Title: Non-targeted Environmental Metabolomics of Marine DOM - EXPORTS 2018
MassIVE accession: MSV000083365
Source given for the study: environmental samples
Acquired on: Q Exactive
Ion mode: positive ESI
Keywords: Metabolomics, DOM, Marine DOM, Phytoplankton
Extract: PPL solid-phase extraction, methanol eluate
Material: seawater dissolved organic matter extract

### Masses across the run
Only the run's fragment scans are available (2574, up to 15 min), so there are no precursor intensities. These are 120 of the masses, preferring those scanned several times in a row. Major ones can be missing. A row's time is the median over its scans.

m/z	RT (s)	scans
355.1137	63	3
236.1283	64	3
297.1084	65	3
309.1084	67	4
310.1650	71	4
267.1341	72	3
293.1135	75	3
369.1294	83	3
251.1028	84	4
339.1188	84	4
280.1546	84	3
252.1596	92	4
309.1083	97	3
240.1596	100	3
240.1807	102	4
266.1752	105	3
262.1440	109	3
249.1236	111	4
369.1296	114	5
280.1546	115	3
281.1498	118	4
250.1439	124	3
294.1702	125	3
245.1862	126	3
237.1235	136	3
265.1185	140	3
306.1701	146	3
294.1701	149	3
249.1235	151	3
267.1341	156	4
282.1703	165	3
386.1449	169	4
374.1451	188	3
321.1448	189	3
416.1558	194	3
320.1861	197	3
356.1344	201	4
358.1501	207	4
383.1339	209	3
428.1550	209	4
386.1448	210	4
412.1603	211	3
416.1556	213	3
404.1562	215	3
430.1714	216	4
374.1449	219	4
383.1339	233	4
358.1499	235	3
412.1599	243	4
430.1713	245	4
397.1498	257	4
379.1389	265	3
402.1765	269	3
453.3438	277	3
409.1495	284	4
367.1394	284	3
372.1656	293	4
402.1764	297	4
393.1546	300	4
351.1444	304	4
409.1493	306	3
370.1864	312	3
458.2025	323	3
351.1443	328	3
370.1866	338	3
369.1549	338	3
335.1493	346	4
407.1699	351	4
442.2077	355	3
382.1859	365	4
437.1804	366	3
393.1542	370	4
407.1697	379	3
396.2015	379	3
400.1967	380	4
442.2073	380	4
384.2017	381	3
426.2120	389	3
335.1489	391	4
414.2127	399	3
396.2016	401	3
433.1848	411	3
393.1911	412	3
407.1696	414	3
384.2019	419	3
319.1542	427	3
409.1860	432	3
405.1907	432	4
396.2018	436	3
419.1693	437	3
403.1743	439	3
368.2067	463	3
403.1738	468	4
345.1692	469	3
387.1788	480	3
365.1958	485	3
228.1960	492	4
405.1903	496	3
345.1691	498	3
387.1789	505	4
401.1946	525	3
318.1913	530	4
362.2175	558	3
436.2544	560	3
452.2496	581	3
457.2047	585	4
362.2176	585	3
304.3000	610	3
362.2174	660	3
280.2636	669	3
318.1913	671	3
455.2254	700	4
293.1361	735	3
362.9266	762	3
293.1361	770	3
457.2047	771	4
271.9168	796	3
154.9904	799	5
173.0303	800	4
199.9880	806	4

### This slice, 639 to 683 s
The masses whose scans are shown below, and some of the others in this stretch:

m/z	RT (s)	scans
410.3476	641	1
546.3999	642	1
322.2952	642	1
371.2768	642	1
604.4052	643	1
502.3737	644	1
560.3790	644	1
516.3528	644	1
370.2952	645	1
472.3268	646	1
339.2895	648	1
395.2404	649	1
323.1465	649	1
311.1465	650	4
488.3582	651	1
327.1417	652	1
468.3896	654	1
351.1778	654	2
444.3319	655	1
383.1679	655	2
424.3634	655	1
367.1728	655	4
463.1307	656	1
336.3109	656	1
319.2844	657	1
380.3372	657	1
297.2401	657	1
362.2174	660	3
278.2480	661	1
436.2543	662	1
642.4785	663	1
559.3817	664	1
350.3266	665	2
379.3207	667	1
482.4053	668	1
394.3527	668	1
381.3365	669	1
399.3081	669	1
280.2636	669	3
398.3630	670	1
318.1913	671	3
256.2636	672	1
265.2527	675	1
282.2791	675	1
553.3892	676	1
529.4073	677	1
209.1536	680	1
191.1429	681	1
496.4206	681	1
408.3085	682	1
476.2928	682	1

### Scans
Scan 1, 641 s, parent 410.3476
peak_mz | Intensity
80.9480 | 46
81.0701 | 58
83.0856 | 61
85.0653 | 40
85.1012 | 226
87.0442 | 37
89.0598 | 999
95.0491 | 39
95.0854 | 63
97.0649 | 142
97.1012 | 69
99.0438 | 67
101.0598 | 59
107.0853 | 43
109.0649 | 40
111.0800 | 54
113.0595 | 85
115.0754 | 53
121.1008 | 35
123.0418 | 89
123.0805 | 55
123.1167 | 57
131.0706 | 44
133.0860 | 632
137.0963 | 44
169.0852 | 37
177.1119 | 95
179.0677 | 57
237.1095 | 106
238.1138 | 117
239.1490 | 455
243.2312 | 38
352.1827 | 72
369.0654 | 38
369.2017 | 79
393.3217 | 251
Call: Tentatively 2-[2-[2-[2-(2-undecoxyethoxy)ethoxy]ethoxy]ethoxy]ethanol, CCCCCCCCCCCOCCOCCOCCOCCOCCO or a related isomer (C21H44O6, [M+NH4]+). Class: Organooxygen compounds.
Annotated peaks: m/z 393.3217 C21H45O6+ loss of NH3; m/z 239.1490 C10H23O6+ loss of C11H25N; m/z 137.0963 C9H13O+; m/z 131.0706 C6H11O3+; m/z 123.1167 C9H15+; m/z 115.0754 C6H11O2+; m/z 113.0595 C6H9O2+; m/z 111.0800 C7H11O+; m/z 107.0853 C8H11+; m/z 101.0598 C5H9O2+; m/z 99.0438 C5H7O2+; m/z 97.1012 C7H13+; m/z 97.0649 C6H9O+; m/z 95.0854 C7H11+; m/z 85.1012 C6H13+; m/z 85.0653 C5H9O+; m/z 83.0856 C6H11+; m/z 81.0701 C6H9+

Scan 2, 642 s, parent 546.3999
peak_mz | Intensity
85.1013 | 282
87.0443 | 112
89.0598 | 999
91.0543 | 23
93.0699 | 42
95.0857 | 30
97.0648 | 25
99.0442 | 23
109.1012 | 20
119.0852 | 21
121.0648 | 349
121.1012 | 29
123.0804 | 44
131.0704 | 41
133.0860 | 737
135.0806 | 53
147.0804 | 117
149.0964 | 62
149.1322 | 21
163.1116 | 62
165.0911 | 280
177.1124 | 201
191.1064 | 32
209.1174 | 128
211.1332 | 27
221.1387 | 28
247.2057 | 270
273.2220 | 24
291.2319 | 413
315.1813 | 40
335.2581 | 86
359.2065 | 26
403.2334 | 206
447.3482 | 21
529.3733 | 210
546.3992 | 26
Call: Tentatively CCCCCCCCCc1ccc(OCCOCCOCCOCCOCCOCCOCCO)cc1 or a related isomer (C29H52O8, [M+NH4]+).
Annotated peaks: m/z 546.3992 C29H56NO8+ precursor; m/z 529.3733 C29H53O8+ loss of NH3; m/z 403.2334 C20H35O8+ loss of C9H21N; m/z 291.2319 C19H31O2+; m/z 247.2057 C17H27O+; m/z 209.1174 C12H17O3+; m/z 165.0911 C10H13O2+; m/z 163.1116 C11H15O+; m/z 149.0964 C10H13O+; m/z 147.0804 C10H11O+; m/z 135.0806 C9H11O+; m/z 131.0704 C6H11O3+; m/z 121.0648 C8H9O+; m/z 93.0699 C7H9+; m/z 87.0443 C4H7O2+; m/z 85.1013 C6H13+
Candidates for C29H52O8 [M+NH4]+, with the chance of each: CCCCCCCCCc1ccc(OCCOCCOCCOCCOCCOCCOCCO)cc1, p=22%; CCCCCCC(C)(C)c1ccc(OCCOCCOCCOCCOCCOCCOCCO)cc1, p=18%; none of these, p=60%

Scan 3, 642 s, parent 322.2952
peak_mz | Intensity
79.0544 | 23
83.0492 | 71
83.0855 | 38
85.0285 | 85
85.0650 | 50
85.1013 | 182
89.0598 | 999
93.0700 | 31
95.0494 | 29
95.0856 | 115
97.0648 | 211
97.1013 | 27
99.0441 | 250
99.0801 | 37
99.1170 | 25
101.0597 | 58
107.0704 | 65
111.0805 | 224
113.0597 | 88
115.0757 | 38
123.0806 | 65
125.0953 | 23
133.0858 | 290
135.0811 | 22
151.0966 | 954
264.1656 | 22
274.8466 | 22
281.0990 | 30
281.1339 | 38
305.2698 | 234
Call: Tentatively 2-[2-(2-undecoxyethoxy)ethoxy]ethanol, CCCCCCCCCCCOCCOCCOCCO or a related isomer (C17H36O4, [M+NH4]+).
Annotated peaks: m/z 305.2698 C17H37O4+ loss of NH3; m/z 151.0966 C6H15O4+ loss of C11H25N; m/z 113.0597 C6H9O2+; m/z 111.0805 C7H11O+; m/z 107.0704 C4H11O3+; m/z 101.0597 C5H9O2+; m/z 99.0441 C5H7O2+; m/z 97.0648 C6H9O+; m/z 95.0856 C7H11+; m/z 85.1013 C6H13+; m/z 85.0650 C5H9O+; m/z 85.0285 C4H5O2+; m/z 83.0492 C5H7O+
Candidates for C17H36O4 [M+NH4]+, with the chance of each: 2-[2-(2-undecoxyethoxy)ethoxy]ethanol, CCCCCCCCCCCOCCOCCOCCO, p=22%; none of these, p=78%

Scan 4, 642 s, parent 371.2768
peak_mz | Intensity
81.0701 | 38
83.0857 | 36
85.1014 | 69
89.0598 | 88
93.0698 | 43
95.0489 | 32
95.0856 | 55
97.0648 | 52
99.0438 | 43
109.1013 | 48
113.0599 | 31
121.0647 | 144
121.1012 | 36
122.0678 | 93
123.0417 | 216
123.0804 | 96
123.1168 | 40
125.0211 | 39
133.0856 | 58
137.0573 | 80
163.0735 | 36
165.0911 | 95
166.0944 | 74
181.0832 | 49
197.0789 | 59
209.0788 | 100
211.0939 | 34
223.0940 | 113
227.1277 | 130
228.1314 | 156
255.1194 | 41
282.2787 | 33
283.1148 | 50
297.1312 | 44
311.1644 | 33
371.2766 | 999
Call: Likely formula C19H40O5 ([M+Na]+, ion C19H40NaO5+). Another ion of the same compound would help confirm this.
Annotated peaks: m/z 371.2766 C19H40NaO5+ precursor; m/z 123.1168 C9H15+; m/z 121.1012 C9H13+; m/z 121.0647 C8H9O+; m/z 113.0599 C6H9O2+; m/z 109.1013 C8H13+; m/z 99.0438 C5H7O2+; m/z 97.0648 C6H9O+; m/z 95.0856 C7H11+; m/z 95.0489 C6H7O+; m/z 93.0698 C7H9+; m/z 85.1014 C6H13+; m/z 83.0857 C6H11+; m/z 81.0701 C6H9+

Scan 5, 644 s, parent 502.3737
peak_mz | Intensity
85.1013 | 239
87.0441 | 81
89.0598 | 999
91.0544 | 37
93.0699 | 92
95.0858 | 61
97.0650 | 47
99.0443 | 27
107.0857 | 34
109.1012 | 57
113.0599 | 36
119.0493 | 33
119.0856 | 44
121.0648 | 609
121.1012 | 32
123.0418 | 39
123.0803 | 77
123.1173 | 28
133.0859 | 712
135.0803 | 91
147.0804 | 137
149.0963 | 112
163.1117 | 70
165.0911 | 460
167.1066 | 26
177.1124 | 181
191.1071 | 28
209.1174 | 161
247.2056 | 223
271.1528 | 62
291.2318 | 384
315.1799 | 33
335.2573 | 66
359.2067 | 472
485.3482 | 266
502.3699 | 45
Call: Likely formula C27H48O7 ([M+NH4]+, ion C27H52NO7+). Class: Benzene and substituted derivatives.
Annotated peaks: m/z 502.3699 C27H52NO7+ precursor; m/z 485.3482 C27H49O7+ loss of NH3; m/z 359.2067 C18H31O7+ loss of C9H21N; m/z 247.2056 C17H27O+; m/z 209.1174 C12H17O3+; m/z 165.0911 C10H13O2+; m/z 163.1117 C11H15O+; m/z 149.0963 C10H13O+; m/z 147.0804 C10H11O+; m/z 135.0803 C9H11O+; m/z 121.0648 C8H9O+; m/z 119.0856 C9H11+; m/z 109.1012 C8H13+; m/z 97.0650 C6H9O+; m/z 95.0858 C7H11+; m/z 93.0699 C7H9+; m/z 87.0441 C4H7O2+; m/z 85.1013 C6H13+
Candidates for C27H48O7 [M+NH4]+, with the chance of each: CCCCCCC(C)(C)c1ccc(OCCOCCOCCOCCOCCOCCO)cc1, p=21%; CCCCCCCCCc1ccc(OCCOCCOCCOCCOCCOCCO)cc1, p=14%; none of these, p=65%

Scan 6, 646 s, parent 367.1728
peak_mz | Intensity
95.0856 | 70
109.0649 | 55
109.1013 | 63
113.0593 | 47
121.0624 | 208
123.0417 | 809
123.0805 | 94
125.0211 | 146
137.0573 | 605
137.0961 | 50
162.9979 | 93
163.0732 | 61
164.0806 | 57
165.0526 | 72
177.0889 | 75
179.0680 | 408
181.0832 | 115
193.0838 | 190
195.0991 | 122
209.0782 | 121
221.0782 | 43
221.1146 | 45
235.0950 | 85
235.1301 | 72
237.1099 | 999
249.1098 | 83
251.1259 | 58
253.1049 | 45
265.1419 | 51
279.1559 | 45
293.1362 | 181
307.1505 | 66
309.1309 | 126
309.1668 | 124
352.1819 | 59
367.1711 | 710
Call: Likely formula C17H28O7 ([M+Na]+, ion C17H28NaO7+).
Annotated peaks: m/z 367.1711 C17H28NaO7+ precursor; m/z 309.1668 C15H26NaO5+ loss of C2H2O2; m/z 309.1309 C14H22NaO6+ loss of C3H6O; m/z 307.1505 C15H24NaO5+ loss of C2H4O2; m/z 293.1362 C14H22NaO5+ loss of C3H6O2; m/z 279.1559 C14H24NaO4+ loss of C3H4O3; m/z 265.1419 C13H22NaO4+ loss of C4H6O3; m/z 253.1049 C11H18NaO5+ loss of C6H10O2; m/z 251.1259 C12H20NaO4+ loss of C5H8O3; m/z 249.1098 C12H18NaO4+ loss of C5H10O3; m/z 237.1099 C11H18NaO4+ loss of C6H10O3; m/z 235.1301 C12H20NaO3+ loss of C5H8O4; m/z 235.0950 C11H16NaO4+ loss of C6H12O3; m/z 221.1146 C11H18NaO3+ loss of C6H10O4; m/z 221.0782 C10H14NaO4+ loss of C7H14O3; m/z 209.0782 C9H14NaO4+ loss of C8H14O3; m/z 195.0991 C9H16NaO3+ loss of C8H12O4; m/z 193.0838 C9H14NaO3+ loss of C8H14O4; m/z 181.0832 C8H14NaO3+ loss of C9H14O4; m/z 179.0680 C8H12NaO3+ loss of C9H16O4; m/z 177.0889 C9H14NaO2+ loss of C8H14O5; m/z 165.0526 C7H10NaO3+; m/z 163.0732 C8H12NaO2+; m/z 137.0961 C9H13O+; m/z 137.0573 C6H10NaO2+; m/z 125.0211 C4H6NaO3+; m/z 123.0417 C5H8NaO2+; m/z 121.0624 C6H10NaO+; m/z 113.0593 C6H9O2+; m/z 109.1013 C8H13+; m/z 109.0649 C7H9O+; m/z 95.0856 C7H11+

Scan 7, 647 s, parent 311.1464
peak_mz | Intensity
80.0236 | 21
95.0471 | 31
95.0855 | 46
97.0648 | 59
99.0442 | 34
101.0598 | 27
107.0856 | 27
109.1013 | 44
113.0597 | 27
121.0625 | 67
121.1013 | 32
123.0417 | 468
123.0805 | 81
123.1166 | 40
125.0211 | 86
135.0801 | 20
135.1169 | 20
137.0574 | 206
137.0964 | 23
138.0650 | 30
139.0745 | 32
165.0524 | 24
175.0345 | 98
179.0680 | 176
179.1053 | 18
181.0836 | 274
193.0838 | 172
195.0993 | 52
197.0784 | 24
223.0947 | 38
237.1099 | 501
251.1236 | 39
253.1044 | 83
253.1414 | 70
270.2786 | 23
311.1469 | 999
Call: Likely formula C14H24O6 ([M+Na]+, ion C14H24NaO6+).
Annotated peaks: m/z 311.1469 C14H24NaO6+ precursor; m/z 253.1414 C12H22NaO4+ loss of C2H2O2; m/z 253.1044 C11H18NaO5+ loss of C3H6O; m/z 237.1099 C11H18NaO4+ loss of C3H6O2; m/z 223.0947 C10H16NaO4+ loss of C4H8O2; m/z 197.0784 C8H14NaO4+ loss of C6H10O2; m/z 195.0993 C9H16NaO3+ loss of C5H8O3; m/z 193.0838 C9H14NaO3+ loss of C5H10O3; m/z 181.0836 C8H14NaO3+ loss of C6H10O3; m/z 179.0680 C8H12NaO3+ loss of C6H12O3; m/z 165.0524 C7H10NaO3+ loss of C7H14O3; m/z 139.0745 C8H11O2+ loss of C6H13NaO4; m/z 137.0964 C9H13O+ loss of C5H11NaO5; m/z 137.0574 C6H10NaO2+ loss of C8H14O4; m/z 125.0211 C4H6NaO3+ loss of C10H18O3; m/z 123.1166 C9H15+ loss of C5H9NaO6; m/z 123.0417 C5H8NaO2+ loss of C9H16O4; m/z 121.1013 C9H13+ loss of C5H11NaO6; m/z 121.0625 C6H10NaO+ loss of C8H14O5; m/z 113.0597 C6H9O2+ loss of C8H15NaO4; m/z 109.1013 C8H13+; m/z 107.0856 C8H11+; m/z 101.0598 C5H9O2+; m/z 99.0442 C5H7O2+; m/z 97.0648 C6H9O+; m/z 95.0855 C7H11+; m/z 95.0471 C4H8NaO+

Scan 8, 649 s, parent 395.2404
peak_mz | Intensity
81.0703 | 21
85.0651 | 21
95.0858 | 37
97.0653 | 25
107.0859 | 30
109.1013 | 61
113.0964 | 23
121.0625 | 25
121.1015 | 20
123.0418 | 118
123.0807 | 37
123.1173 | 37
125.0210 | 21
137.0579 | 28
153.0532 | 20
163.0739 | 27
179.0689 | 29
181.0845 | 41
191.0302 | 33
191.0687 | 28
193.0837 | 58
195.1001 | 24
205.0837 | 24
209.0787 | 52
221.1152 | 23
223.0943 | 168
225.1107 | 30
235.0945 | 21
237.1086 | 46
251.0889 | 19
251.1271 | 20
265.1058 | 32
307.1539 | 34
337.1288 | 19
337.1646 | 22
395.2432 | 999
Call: Fragments with one fitting formula: 123.1173 C9H15+, 121.1015 C9H13+, 113.0964 C7H13O+, 109.1013 C8H13+, 107.0859 C8H11+, 97.0653 C6H9O+, 95.0858 C7H11+, 85.0651 C5H9O+, 81.0703 C6H9+. No formula scored well. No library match.

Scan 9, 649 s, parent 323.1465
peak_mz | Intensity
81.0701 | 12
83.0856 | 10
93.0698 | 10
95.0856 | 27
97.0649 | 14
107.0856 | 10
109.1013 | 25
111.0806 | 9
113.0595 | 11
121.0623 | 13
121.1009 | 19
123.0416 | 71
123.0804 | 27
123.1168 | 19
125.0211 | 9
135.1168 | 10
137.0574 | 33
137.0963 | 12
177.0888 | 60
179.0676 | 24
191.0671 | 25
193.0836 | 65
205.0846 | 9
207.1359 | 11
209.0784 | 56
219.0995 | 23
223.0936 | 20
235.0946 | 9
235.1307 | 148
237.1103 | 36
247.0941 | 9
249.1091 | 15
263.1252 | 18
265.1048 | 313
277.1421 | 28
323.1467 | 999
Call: Likely formula C15H24O6 ([M+Na]+, ion C15H24NaO6+).
Annotated peaks: m/z 323.1467 C15H24NaO6+ precursor; m/z 277.1421 C14H22NaO4+ loss of CH2O2; m/z 265.1048 C12H18NaO5+ loss of C3H6O; m/z 263.1252 C13H20NaO4+ loss of C2H4O2; m/z 249.1091 C12H18NaO4+ loss of C3H6O2; m/z 237.1103 C11H18NaO4+ loss of C4H6O2; m/z 235.1307 C12H20NaO3+ loss of C3H4O3; m/z 223.0936 C10H16NaO4+ loss of C5H8O2; m/z 219.0995 C11H16NaO3+ loss of C4H8O3; m/z 209.0784 C9H14NaO4+ loss of C6H10O2; m/z 193.0836 C9H14NaO3+ loss of C6H10O3; m/z 191.0671 C9H12NaO3+ loss of C6H12O3; m/z 179.0676 C8H12NaO3+ loss of C7H12O3; m/z 177.0888 C9H14NaO2+ loss of C6H10O4; m/z 137.0574 C6H10NaO2+ loss of C9H14O4; m/z 123.1168 C9H15+; m/z 123.0416 C5H8NaO2+; m/z 121.1009 C9H13+; m/z 121.0623 C6H10NaO+; m/z 109.1013 C8H13+; m/z 97.0649 C6H9O+; m/z 95.0856 C7H11+

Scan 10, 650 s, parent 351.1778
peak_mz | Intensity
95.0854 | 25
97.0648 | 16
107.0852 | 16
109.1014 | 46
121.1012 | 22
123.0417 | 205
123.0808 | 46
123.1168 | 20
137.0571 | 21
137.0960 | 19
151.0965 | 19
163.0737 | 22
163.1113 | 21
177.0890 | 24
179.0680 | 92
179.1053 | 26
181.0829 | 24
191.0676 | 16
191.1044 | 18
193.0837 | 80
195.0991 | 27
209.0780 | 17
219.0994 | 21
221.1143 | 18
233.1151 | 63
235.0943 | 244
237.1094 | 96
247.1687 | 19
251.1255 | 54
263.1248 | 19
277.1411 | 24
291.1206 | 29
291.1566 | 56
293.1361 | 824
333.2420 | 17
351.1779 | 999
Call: Likely formula C17H28O6 ([M+Na]+, ion C17H28NaO6+).
Annotated peaks: m/z 351.1779 C17H28NaO6+ precursor; m/z 293.1361 C14H22NaO5+ loss of C3H6O; m/z 291.1566 C15H24NaO4+ loss of C2H4O2; m/z 251.1255 C12H20NaO4+ loss of C5H8O2; m/z 237.1094 C11H18NaO4+ loss of C6H10O2; m/z 235.0943 C11H16NaO4+ loss of C6H12O2; m/z 233.1151 C12H18NaO3+ loss of C5H10O3; m/z 193.0837 C9H14NaO3+ loss of C8H14O3; m/z 179.0680 C8H12NaO3+ loss of C9H16O3; m/z 123.0417 C5H8NaO2+; m/z 109.1014 C8H13+

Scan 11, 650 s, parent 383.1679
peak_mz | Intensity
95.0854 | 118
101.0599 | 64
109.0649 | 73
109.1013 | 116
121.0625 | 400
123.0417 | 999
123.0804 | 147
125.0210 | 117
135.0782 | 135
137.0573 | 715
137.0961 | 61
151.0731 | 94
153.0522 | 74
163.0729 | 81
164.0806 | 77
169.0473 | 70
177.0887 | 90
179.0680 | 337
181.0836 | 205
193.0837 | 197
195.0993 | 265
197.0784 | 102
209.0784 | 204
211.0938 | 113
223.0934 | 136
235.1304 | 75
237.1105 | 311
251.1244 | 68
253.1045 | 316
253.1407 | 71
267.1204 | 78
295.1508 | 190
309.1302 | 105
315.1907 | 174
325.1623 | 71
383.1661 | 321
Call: Likely formula C17H28O8 ([M+Na]+, ion C17H28NaO8+).
Annotated peaks: m/z 383.1661 C17H28NaO8+ precursor; m/z 325.1623 C15H26NaO6+ loss of C2H2O2; m/z 309.1302 C14H22NaO6+ loss of C3H6O2; m/z 295.1508 C14H24NaO5+ loss of C3H4O3; m/z 267.1204 C12H20NaO5+ loss of C5H8O3; m/z 253.1407 C12H22NaO4+ loss of C5H6O4; m/z 253.1045 C11H18NaO5+ loss of C6H10O3; m/z 237.1105 C11H18NaO4+ loss of C6H10O4; m/z 235.1304 C12H20NaO3+ loss of C5H8O5; m/z 223.0934 C10H16NaO4+ loss of C7H12O4; m/z 211.0938 C9H16NaO4+ loss of C8H12O4; m/z 209.0784 C9H14NaO4+ loss of C8H14O4; m/z 197.0784 C8H14NaO4+ loss of C9H14O4; m/z 195.0993 C9H16NaO3+ loss of C8H12O5; m/z 193.0837 C9H14NaO3+ loss of C8H14O5; m/z 181.0836 C8H14NaO3+; m/z 179.0680 C8H12NaO3+; m/z 177.0887 C9H14NaO2+; m/z 169.0473 C6H10NaO4+; m/z 163.0729 C8H12NaO2+; m/z 153.0522 C6H10NaO3+; m/z 151.0731 C7H12NaO2+; m/z 137.0961 C9H13O+; m/z 137.0573 C6H10NaO2+; m/z 135.0782 C7H12NaO+; m/z 125.0210 C4H6NaO3+; m/z 123.0417 C5H8NaO2+; m/z 121.0625 C6H10NaO+; m/z 109.1013 C8H13+; m/z 109.0649 C7H9O+; m/z 101.0599 C5H9O2+; m/z 95.0854 C7H11+

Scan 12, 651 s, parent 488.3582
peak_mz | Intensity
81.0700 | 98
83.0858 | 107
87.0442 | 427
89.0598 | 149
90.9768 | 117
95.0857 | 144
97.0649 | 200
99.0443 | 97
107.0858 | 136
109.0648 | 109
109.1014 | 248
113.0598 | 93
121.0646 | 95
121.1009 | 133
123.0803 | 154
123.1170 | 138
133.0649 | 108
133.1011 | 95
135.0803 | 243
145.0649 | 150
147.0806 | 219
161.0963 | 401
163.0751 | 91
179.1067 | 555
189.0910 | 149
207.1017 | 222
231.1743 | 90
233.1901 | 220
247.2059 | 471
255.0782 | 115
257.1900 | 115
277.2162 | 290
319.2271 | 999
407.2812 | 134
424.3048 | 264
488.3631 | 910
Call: Fragments with one fitting formula: 133.1011 C10H13+, 123.1170 C9H15+, 121.1009 C9H13+, 113.0598 C6H9O2+, 109.1014 C8H13+, 109.0648 C7H9O+, 107.0858 C8H11+, 99.0443 C5H7O2+, 97.0649 C6H9O+, 95.0857 C7H11+, 89.0598 C4H9O2+, 87.0442 C4H7O2+, 83.0858 C6H11+, 81.0700 C6H9+. Candidate ion formulas, none certain: C26H50NO7+, score 0.45. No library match.

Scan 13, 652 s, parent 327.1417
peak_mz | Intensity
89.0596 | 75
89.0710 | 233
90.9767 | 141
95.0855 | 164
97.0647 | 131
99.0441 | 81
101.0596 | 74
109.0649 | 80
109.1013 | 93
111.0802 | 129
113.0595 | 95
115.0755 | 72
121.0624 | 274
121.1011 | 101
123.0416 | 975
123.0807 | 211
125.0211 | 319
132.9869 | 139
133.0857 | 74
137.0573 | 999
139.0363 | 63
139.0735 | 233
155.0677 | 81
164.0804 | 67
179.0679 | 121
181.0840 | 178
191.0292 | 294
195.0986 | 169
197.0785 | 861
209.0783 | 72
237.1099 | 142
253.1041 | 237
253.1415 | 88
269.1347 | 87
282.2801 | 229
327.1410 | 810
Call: Tentative composition C14H24NaO7+.
Annotated peaks: m/z 327.1410 C14H24NaO7+ precursor; m/z 253.1415 C12H22NaO4+ loss of C2H2O3; m/z 253.1041 C11H18NaO5+ loss of C3H6O2; m/z 237.1099 C11H18NaO4+ loss of C3H6O3; m/z 209.0783 C9H14NaO4+ loss of C5H10O3; m/z 197.0785 C8H14NaO4+ loss of C6H10O3; m/z 195.0986 C9H16NaO3+ loss of C5H8O4; m/z 181.0840 C8H14NaO3+ loss of C6H10O4; m/z 179.0679 C8H12NaO3+ loss of C6H12O4; m/z 155.0677 C6H12NaO3+ loss of C8H12O4; m/z 139.0735 C6H12NaO2+ loss of C8H12O5; m/z 139.0363 C5H8NaO3+ loss of C9H16O4; m/z 137.0573 C6H10NaO2+ loss of C8H14O5; m/z 133.0857 C6H13O3+ loss of C8H11NaO4; m/z 125.0211 C4H6NaO3+; m/z 123.0416 C5H8NaO2+; m/z 121.1011 C9H13+; m/z 121.0624 C6H10NaO+; m/z 115.0755 C6H11O2+; m/z 113.0595 C6H9O2+; m/z 111.0802 C7H11O+; m/z 109.1013 C8H13+; m/z 109.0649 C7H9O+; m/z 101.0596 C5H9O2+; m/z 99.0441 C5H7O2+; m/z 97.0647 C6H9O+; m/z 95.0855 C7H11+; m/z 89.0596 C4H9O2+

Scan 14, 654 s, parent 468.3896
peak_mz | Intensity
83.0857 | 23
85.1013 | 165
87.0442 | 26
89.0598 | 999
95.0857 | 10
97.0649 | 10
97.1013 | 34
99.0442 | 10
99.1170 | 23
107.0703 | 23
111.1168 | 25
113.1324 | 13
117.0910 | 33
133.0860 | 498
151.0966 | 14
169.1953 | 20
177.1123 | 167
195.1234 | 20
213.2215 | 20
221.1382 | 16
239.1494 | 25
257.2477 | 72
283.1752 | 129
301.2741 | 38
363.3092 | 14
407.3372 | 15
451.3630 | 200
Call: Likely formula C24H50O7 ([M+NH4]+, ion C24H54NO7+).
Annotated peaks: m/z 451.3630 C24H51O7+ loss of NH3; m/z 283.1752 C12H27O7+ loss of C12H27N; m/z 257.2477 C16H33O2+; m/z 85.1013 C6H13+
Candidates for C24H50O7 [M+NH4]+, with the chance of each: Hexaethylene glycol monododecyl ether, CCCCCCCCCCCCOCCOCCOCCOCCOCCOCCO, p=38%; CCCCCCCCCCC(C)OCCOCCOCCOCCOCCOCCO (in silico), p=5%; none of these, p=57%

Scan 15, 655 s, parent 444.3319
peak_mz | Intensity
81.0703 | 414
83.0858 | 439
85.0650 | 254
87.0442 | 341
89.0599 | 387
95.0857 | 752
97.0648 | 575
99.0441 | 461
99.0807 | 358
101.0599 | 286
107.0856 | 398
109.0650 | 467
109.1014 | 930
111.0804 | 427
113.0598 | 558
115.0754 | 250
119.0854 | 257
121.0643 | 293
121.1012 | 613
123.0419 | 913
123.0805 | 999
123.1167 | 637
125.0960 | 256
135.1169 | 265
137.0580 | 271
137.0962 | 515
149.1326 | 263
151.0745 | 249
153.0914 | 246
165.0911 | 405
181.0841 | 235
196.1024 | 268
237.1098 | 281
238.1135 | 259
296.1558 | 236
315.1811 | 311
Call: Fragments with one fitting formula: 149.1326 C11H17+, 137.0962 C9H13O+, 135.1169 C10H15+, 125.0960 C8H13O+, 123.1167 C9H15+, 121.1012 C9H13+, 119.0854 C9H11+, 115.0754 C6H11O2+, 113.0598 C6H9O2+, 111.0804 C7H11O+, 109.1014 C8H13+, 109.0650 C7H9O+, 107.0856 C8H11+, 101.0599 C5H9O2+, 99.0807 C6H11O+, 99.0441 C5H7O2+, 97.0648 C6H9O+, 95.0857 C7H11+, 89.0599 C4H9O2+, 87.0442 C4H7O2+, 85.0650 C5H9O+, 83.0858 C6H11+, 81.0703 C6H9+. No formula scored well. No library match.

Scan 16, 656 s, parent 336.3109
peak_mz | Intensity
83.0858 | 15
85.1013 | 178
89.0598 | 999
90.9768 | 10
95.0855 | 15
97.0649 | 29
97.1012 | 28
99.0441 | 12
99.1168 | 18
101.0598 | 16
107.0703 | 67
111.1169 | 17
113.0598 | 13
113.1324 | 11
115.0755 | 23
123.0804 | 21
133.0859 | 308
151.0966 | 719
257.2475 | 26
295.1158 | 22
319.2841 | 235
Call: [M+NH4]+ of C18H38O4; probably Triethylene Glycol Monododecyl Ether, CCCCCCCCCCCCOCCOCCOCCO or a near isomer.
Annotated peaks: m/z 319.2841 C18H39O4+ loss of NH3; m/z 151.0966 C6H15O4+ loss of C12H27N; m/z 107.0703 C4H11O3+; m/z 85.1013 C6H13+

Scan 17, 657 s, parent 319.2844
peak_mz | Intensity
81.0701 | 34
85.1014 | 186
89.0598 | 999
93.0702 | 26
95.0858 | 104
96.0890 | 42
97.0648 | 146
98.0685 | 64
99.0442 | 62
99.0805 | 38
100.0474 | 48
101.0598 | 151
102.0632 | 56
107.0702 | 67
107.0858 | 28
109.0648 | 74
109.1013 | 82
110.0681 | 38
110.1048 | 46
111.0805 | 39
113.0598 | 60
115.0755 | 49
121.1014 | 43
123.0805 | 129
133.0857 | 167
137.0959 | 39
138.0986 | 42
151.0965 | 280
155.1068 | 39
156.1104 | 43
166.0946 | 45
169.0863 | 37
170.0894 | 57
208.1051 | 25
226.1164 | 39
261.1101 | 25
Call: Comes out with scan 16, and together they fit one molecule, C18H38O4, as [M+NH4]+ there and [M+H]+ here. That would make the ion C18H39O4+.
Annotated peaks: m/z 151.0965 C6H15O4+ loss of C12H24; m/z 121.1014 C9H13+; m/z 115.0755 C6H11O2+; m/z 113.0598 C6H9O2+; m/z 109.1013 C8H13+; m/z 109.0648 C7H9O+; m/z 107.0702 C4H11O3+; m/z 101.0598 C5H9O2+; m/z 99.0442 C5H7O2+; m/z 97.0648 C6H9O+; m/z 95.0858 C7H11+; m/z 85.1014 C6H13+

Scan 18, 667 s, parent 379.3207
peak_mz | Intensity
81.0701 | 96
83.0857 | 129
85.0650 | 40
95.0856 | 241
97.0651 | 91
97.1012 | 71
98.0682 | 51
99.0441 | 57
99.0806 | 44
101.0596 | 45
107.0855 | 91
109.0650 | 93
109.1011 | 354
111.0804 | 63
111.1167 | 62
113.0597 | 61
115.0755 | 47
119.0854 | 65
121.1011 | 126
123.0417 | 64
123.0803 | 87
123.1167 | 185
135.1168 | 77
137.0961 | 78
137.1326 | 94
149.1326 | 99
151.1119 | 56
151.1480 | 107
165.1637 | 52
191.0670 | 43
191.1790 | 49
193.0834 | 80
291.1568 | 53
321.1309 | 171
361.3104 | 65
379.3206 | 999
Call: Tentative composition C24H43O3+.
Annotated peaks: m/z 379.3206 C24H43O3+ precursor; m/z 361.3104 C24H41O2+ loss of H2O; m/z 191.1790 C14H23+ loss of C10H20O3; m/z 165.1637 C12H21+; m/z 151.1480 C11H19+; m/z 151.1119 C10H15O+; m/z 149.1326 C11H17+; m/z 137.1326 C10H17+; m/z 137.0961 C9H13O+; m/z 135.1168 C10H15+; m/z 123.1167 C9H15+; m/z 121.1011 C9H13+; m/z 119.0854 C9H11+; m/z 115.0755 C6H11O2+; m/z 113.0597 C6H9O2+; m/z 111.1167 C8H15+; m/z 111.0804 C7H11O+; m/z 109.1011 C8H13+; m/z 109.0650 C7H9O+; m/z 107.0855 C8H11+; m/z 101.0596 C5H9O2+; m/z 99.0806 C6H11O+; m/z 99.0441 C5H7O2+; m/z 97.1012 C7H13+; m/z 97.0651 C6H9O+; m/z 95.0856 C7H11+; m/z 85.0650 C5H9O+; m/z 83.0857 C6H11+; m/z 81.0701 C6H9+

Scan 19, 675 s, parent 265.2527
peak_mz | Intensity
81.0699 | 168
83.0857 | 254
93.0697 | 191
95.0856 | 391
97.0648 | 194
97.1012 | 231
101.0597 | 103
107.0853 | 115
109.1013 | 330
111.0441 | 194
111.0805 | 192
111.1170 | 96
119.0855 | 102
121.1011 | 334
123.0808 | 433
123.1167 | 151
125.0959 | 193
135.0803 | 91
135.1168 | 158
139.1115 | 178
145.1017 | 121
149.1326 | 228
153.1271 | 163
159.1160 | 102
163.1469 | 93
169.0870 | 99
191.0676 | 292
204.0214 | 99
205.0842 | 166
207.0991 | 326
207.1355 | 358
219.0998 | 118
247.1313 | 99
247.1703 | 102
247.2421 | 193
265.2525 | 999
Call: Composition C18H33O+; not identified further.
Annotated peaks: m/z 265.2525 C18H33O+ precursor; m/z 247.2421 C18H31+ loss of H2O; m/z 153.1271 C10H17O+ loss of C8H16; m/z 149.1326 C11H17+ loss of C7H16O; m/z 139.1115 C9H15O+ loss of C9H18; m/z 135.1168 C10H15+ loss of C8H18O; m/z 125.0959 C8H13O+ loss of C10H20; m/z 123.1167 C9H15+ loss of C9H18O; m/z 121.1011 C9H13+ loss of C9H20O; m/z 119.0855 C9H11+; m/z 111.1170 C8H15+ loss of C10H18O; m/z 111.0805 C7H11O+ loss of C11H22; m/z 109.1013 C8H13+ loss of C10H20O; m/z 107.0853 C8H11+ loss of C10H22O; m/z 97.1012 C7H13+ loss of C11H20O; m/z 97.0648 C6H9O+ loss of C12H24; m/z 95.0856 C7H11+ loss of C11H22O; m/z 93.0697 C7H9+ loss of C11H24O; m/z 83.0857 C6H11+ loss of C12H22O; m/z 81.0699 C6H9+ loss of C12H24O

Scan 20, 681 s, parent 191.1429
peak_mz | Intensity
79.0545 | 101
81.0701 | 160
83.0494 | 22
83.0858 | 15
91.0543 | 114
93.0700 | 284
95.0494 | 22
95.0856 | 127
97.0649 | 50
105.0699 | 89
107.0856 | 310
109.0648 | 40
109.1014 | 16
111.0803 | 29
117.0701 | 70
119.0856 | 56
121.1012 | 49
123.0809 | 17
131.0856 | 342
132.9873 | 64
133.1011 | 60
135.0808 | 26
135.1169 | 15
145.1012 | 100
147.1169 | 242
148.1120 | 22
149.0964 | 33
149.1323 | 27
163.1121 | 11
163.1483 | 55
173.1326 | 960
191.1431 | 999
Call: Composition C13H19O+; not identified further.
Annotated peaks: m/z 191.1431 C13H19O+ precursor; m/z 173.1326 C13H17+ loss of H2O; m/z 163.1483 C12H19+ loss of CO; m/z 147.1169 C11H15+ loss of C2H4O; m/z 145.1012 C11H13+ loss of C2H6O; m/z 133.1011 C10H13+ loss of C3H6O; m/z 131.0856 C10H11+ loss of C3H8O; m/z 121.1012 C9H13+ loss of C4H6O; m/z 119.0856 C9H11+ loss of C4H8O; m/z 117.0701 C9H9+ loss of C4H10O; m/z 109.0648 C7H9O+ loss of C6H10; m/z 107.0856 C8H11+ loss of C5H8O; m/z 105.0699 C8H9+ loss of C5H10O; m/z 97.0649 C6H9O+ loss of C7H10; m/z 95.0856 C7H11+ loss of C6H8O; m/z 93.0700 C7H9+ loss of C6H10O; m/z 91.0543 C7H7+ loss of C6H12O; m/z 81.0701 C6H9+ loss of C7H10O; m/z 79.0545 C6H7+ loss of C7H12O

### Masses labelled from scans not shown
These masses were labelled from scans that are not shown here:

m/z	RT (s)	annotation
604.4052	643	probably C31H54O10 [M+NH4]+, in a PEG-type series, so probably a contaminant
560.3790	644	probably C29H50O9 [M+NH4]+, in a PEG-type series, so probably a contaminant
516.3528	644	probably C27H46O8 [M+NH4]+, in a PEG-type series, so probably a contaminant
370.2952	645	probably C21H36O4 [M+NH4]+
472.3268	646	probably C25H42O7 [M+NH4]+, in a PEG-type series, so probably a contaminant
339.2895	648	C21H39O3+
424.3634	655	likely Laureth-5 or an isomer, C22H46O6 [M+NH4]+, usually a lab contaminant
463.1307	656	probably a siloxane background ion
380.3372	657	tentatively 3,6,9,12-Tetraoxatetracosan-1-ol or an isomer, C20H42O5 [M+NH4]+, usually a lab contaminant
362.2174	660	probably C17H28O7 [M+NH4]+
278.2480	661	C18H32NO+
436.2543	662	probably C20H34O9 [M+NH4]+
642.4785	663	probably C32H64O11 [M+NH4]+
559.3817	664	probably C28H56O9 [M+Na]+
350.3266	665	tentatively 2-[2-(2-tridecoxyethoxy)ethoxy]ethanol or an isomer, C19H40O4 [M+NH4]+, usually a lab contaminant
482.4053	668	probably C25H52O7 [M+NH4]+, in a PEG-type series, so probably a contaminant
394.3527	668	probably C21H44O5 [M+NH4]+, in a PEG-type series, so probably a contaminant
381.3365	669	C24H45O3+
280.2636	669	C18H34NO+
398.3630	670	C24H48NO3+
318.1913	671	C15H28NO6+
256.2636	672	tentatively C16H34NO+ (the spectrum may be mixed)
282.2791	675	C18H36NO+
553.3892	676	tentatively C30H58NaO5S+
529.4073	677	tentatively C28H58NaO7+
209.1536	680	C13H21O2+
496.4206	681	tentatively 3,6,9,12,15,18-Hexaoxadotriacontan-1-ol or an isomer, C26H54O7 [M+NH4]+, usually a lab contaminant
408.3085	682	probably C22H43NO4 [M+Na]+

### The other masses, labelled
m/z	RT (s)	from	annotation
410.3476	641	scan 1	tentatively 2-[2-[2-[2-(2-undecoxyethoxy)ethoxy]ethoxy]ethoxy]ethanol or an isomer, C21H44O6 [M+NH4]+, usually a lab contaminant
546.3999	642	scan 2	tentatively CCCCCCCCCc1ccc(OCCOCCOCCOCCOCCOCCOCCO)cc1 or an isomer, C29H52O8 [M+NH4]+, usually a lab contaminant
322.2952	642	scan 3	tentatively 2-[2-(2-undecoxyethoxy)ethoxy]ethanol or an isomer, C17H36O4 [M+NH4]+, usually a lab contaminant
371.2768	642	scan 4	probably C19H40O5 [M+Na]+
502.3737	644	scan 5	probably C27H48O7 [M+NH4]+
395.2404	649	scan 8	no label
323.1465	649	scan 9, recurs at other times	probably C15H24O6 [M+Na]+ (perhaps background, or a peak's tail)
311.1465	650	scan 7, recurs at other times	probably C14H24O6 [M+Na]+ (perhaps background, or a peak's tail)
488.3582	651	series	probably an ethoxylated polymer, in a series 44.026 Da apart in neutral mass
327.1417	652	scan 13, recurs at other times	tentatively C14H24NaO7+ (perhaps background, or a peak's tail)
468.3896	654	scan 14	probably C24H50O7 [M+NH4]+
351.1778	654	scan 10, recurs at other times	probably C17H28O6 [M+Na]+ (perhaps background, or a peak's tail)
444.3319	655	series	probably an ethoxylated polymer, in a series 44.026 Da apart in neutral mass
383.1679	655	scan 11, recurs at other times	probably C17H28O8 [M+Na]+ (perhaps background, or a peak's tail)
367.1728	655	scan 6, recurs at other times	probably C17H28O7 [M+Na]+ (perhaps background, or a peak's tail)
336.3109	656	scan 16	likely Triethylene Glycol Monododecyl Ether or an isomer, C18H38O4 [M+NH4]+, usually a lab contaminant
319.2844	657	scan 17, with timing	probably [M+H]+ of the molecule that gives 336.3109 (likely Triethylene Glycol Monododecyl Ether or an isomer), usually a lab contaminant
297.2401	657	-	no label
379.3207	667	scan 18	tentatively C24H43O3+
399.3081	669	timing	probably [M+Na]+ of the molecule that gives 394.3527 (C21H44O5), in a PEG-type series, so probably a contaminant
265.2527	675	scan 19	C18H33O+
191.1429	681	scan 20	C13H19O+
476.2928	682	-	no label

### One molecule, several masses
- At 656 s, 2 masses probably come from one molecule, likely Triethylene Glycol Monododecyl Ether or an isomer (C18H38O4), usually a lab contaminant: 336.3109 [M+NH4]+ and 319.2844 [M+H]+.
- At 668 s, 2 masses probably come from one molecule, C21H44O5, in a PEG-type series, so probably a contaminant: 394.3527 [M+NH4]+ and 399.3081 [M+Na]+.